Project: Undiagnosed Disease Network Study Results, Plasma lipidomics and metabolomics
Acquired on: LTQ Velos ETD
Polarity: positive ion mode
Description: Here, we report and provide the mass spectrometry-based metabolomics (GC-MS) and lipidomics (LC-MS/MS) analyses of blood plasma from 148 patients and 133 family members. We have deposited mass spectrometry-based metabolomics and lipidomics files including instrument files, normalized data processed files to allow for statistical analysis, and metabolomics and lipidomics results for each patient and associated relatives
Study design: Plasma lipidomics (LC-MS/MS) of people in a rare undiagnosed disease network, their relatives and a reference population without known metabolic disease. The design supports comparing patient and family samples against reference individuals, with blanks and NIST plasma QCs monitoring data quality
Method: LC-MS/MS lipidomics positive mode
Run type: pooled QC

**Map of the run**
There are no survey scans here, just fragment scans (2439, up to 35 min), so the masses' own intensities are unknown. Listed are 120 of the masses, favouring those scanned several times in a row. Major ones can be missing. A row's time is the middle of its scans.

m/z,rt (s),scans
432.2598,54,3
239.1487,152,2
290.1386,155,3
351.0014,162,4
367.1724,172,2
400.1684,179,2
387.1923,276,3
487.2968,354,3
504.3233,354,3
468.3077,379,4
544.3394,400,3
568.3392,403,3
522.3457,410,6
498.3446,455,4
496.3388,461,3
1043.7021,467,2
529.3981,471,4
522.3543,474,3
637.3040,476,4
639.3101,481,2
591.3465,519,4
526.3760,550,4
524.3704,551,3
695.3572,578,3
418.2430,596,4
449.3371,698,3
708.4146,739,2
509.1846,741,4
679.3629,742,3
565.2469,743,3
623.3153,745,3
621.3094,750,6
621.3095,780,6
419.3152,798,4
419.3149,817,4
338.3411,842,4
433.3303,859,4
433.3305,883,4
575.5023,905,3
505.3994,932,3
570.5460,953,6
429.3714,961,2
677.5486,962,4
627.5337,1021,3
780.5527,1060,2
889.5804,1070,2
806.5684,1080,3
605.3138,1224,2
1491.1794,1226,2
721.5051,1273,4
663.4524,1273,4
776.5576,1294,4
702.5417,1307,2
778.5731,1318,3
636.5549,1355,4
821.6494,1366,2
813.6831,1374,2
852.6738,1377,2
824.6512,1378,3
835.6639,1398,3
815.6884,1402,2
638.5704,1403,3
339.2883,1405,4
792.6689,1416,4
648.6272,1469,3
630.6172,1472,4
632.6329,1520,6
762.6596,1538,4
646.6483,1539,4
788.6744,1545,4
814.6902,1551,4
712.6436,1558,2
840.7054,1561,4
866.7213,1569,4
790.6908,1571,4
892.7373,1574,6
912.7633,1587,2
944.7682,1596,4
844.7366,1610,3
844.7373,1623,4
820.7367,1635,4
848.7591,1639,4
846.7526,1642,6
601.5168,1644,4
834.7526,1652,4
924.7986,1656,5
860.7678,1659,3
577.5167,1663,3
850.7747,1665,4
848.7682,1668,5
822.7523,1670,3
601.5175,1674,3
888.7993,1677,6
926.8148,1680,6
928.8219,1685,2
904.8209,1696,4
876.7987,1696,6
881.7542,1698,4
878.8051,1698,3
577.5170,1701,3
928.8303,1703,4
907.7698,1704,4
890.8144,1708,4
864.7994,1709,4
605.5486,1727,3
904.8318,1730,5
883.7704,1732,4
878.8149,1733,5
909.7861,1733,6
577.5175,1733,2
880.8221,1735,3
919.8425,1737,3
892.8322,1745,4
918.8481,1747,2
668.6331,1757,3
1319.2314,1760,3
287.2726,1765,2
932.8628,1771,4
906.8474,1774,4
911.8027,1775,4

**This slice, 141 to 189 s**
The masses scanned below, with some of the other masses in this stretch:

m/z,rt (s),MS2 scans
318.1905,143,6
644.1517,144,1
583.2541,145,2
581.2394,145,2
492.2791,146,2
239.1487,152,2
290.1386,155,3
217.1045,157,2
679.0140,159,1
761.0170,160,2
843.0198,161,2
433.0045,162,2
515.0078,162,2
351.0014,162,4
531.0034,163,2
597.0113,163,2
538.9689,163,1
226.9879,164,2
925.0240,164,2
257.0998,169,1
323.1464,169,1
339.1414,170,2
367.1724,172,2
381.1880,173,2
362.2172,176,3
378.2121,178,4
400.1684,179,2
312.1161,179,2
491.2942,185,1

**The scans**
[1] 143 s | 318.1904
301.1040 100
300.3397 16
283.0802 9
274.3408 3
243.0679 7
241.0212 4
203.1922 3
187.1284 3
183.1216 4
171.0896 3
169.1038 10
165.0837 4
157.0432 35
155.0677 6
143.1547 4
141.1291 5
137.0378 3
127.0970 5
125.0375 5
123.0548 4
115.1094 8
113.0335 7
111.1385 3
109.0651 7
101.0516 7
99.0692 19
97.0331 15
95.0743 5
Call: Composition C15H28NO6+; not identified further. A better scan would help confirm this. Much of the strong signal is not assigned to this ion.

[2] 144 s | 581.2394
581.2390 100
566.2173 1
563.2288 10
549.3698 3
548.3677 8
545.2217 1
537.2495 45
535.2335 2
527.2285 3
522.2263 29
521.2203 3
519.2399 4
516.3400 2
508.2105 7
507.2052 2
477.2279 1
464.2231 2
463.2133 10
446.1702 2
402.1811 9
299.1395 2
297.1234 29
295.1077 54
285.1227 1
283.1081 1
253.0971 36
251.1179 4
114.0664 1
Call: C33H33N4O6+; most likely C33H32N4O6 as [M+H]+. No structure assigned. Confidence 0.75.
Fragment ions:
- 581.2390 precursor
- 563.2288 C33H31N4O5+
- 537.2495 C32H33N4O4+
- 535.2335 C32H31N4O4+
- 527.2285 C30H31N4O5+
- 519.2399 C32H31N4O3+
- 508.2105 C32H30NO5+
- 463.2133 C29H27N4O2+
- 402.1811 C24H24N3O3+
- 297.1234 C17H17N2O3+
- 295.1077 C17H15N2O3+
- 253.0971 C15H13N2O2+
- 251.1179 C16H15N2O+

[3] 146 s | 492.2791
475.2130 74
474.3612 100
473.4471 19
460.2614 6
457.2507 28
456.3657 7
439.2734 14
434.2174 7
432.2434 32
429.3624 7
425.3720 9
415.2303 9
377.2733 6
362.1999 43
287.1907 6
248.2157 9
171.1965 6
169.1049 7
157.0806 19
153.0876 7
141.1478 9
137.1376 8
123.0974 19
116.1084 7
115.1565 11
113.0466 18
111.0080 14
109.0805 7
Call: Composition C23H42NO10+; not identified further. A better scan would help confirm this.

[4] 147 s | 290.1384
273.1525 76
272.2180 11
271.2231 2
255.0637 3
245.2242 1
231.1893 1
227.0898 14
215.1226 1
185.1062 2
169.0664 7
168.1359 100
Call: Composition C16H20NO4+; not identified further. A better scan would help confirm this. Much of the strong signal is not assigned to this ion.

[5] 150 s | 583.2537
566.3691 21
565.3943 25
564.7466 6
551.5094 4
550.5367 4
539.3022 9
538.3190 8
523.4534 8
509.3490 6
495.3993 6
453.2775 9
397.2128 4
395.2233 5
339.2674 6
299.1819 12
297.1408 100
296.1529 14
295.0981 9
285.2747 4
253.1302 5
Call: Ion formula probably C33H35N4O6+. A better scan would help confirm this.

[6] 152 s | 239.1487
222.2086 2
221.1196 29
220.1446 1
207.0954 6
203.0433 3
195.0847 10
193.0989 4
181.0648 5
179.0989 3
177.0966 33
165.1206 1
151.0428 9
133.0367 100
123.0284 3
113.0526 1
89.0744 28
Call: Composition C10H23O6+; not identified further. A better scan would help confirm this. Much of the strong signal is not assigned to this ion.

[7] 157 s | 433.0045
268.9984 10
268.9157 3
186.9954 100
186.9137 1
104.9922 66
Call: Reads as salt cluster ion (C10H15O10Na6+). Confidence 0.87.

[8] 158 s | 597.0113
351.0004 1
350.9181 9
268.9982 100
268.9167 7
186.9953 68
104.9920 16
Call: Reads as salt cluster ion (C14H21O14Na8+). Confidence 0.94.

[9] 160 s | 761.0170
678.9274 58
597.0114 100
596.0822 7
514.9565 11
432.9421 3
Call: Reads as salt cluster ion (C18H27O18Na10+). A better scan would help confirm this. Confidence 0.84.

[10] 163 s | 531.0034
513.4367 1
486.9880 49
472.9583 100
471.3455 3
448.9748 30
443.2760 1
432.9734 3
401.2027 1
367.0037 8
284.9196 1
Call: Reads as inorganic or metal-containing ion. Confidence 0.80.

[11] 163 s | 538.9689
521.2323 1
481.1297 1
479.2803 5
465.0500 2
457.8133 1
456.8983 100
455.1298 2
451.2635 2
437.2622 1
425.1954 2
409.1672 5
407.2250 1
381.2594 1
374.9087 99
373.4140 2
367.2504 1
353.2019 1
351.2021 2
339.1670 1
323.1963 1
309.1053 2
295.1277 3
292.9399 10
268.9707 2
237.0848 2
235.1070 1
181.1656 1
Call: Reads as inorganic or metal-containing ion. A better scan would help confirm this. Confidence 0.78.

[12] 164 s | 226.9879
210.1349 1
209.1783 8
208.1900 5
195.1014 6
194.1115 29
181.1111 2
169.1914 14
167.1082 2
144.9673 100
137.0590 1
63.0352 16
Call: Reads as salt cluster ion (C4H7O5Na4+). A better scan would help confirm this. Confidence 0.95.

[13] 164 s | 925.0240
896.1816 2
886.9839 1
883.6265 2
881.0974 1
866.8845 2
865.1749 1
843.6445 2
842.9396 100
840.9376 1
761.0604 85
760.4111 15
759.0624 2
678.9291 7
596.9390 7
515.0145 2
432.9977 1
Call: Reads as salt cluster ion (C22H33O22Na12+). A better scan would help confirm this. Confidence 0.84.

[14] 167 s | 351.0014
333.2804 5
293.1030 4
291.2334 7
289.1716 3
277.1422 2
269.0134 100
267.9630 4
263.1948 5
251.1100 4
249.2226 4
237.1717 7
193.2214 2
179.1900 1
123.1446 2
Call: Reads as salt cluster ion (C8H12O8Na5+). A better scan would help confirm this. Confidence 0.95.

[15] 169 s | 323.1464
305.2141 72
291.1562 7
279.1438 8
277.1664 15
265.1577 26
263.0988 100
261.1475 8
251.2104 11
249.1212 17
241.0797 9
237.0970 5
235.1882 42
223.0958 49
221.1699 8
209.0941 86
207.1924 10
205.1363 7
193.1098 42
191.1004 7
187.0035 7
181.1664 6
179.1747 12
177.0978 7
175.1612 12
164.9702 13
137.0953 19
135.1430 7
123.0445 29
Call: Ion formula probably C15H24NaO6+. A better scan would help confirm this.

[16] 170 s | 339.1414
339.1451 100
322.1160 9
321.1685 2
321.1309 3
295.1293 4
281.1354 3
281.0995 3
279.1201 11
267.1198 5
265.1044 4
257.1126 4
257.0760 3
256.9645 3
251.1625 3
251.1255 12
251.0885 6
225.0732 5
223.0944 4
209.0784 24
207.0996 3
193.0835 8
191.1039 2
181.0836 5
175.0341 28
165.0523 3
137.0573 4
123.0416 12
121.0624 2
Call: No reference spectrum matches. No formula scored well. Losses from the precursor: NH3 to 322.1160, C2H4O2 to 279.1201, C5H8O4 to 207.0996, C6H10O4 to 193.0835.

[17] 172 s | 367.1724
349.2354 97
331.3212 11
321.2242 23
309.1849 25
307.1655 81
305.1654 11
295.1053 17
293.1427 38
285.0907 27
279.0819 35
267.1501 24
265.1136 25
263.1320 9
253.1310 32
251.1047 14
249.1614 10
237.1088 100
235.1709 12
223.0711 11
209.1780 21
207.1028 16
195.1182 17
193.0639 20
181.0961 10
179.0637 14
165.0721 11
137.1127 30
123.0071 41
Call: Ion formula probably C17H28NaO7+. A better scan would help confirm this.

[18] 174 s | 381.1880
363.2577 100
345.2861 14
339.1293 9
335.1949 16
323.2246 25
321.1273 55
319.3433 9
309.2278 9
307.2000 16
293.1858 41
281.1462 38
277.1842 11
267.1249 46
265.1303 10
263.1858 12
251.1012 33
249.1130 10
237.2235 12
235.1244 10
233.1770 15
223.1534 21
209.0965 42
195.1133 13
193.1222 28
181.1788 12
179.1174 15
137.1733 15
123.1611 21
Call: Ion formula probably C18H30NaO7+. A better scan would help confirm this.

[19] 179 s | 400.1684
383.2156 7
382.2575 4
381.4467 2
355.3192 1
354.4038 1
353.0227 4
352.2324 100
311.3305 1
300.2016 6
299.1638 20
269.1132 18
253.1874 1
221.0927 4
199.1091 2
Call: Composition C21H26N3O3S+; not identified further. A better scan would help confirm this.

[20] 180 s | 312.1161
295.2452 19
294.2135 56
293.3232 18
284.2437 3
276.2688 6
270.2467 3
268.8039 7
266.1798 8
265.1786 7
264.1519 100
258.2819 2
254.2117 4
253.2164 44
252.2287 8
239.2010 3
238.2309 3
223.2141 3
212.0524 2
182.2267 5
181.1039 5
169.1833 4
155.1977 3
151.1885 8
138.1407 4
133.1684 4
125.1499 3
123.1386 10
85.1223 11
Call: Composition C17H18N3OS+; not identified further. A better scan would help confirm this.

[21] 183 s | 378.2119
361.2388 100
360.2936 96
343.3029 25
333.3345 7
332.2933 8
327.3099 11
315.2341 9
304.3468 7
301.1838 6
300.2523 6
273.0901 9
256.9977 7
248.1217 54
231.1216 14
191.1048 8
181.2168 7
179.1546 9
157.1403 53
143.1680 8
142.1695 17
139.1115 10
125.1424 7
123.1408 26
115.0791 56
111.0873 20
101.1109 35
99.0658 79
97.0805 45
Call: Ion formula probably C17H32NO8+. A better scan would help confirm this. Much of the strong signal is not assigned to this ion.

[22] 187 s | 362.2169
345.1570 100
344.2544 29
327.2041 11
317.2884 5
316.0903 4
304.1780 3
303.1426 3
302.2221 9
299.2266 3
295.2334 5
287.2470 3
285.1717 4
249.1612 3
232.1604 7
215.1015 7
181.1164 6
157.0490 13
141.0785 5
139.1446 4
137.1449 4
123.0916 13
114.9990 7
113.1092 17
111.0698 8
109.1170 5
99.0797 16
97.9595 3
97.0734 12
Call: Composition C17H32NO7+; not identified further. A better scan would help confirm this.

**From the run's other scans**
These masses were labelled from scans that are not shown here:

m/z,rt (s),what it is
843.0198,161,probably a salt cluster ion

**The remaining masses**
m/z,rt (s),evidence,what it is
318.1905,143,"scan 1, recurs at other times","probably C15H28NO6+ (the spectrum may be mixed) (perhaps background, or a peak's tail)"
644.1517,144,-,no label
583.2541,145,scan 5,tentatively C33H35N4O6+
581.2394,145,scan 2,probably C33H32N4O6 [M+H]+
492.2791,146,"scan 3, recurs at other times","probably C23H42NO10+ (perhaps background, or a peak's tail)"
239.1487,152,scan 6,probably C10H23O6+ (the spectrum may be mixed)
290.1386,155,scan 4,probably C16H20NO4+ (the spectrum may be mixed)
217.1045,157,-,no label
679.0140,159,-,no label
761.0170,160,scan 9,probably a salt cluster ion
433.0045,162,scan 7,probably a salt cluster ion
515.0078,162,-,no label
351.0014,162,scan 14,probably a salt cluster ion
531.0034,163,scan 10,probably an inorganic or metal-containing ion
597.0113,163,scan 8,probably a salt cluster ion
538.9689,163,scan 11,probably an inorganic or metal-containing ion
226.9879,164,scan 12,probably a salt cluster ion
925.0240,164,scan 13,probably a salt cluster ion
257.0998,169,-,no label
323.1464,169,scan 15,tentatively C15H24NaO6+
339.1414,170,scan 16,no label
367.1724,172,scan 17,tentatively C17H28NaO7+
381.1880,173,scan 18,tentatively C18H30NaO7+
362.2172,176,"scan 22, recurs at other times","probably C17H32NO7+ (perhaps background, or a peak's tail)"
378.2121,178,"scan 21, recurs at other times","tentatively C17H32NO8+ (the spectrum may be mixed) (perhaps background, or a peak's tail)"
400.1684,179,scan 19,probably C21H26N3O3S+
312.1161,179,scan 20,probably C17H18N3OS+
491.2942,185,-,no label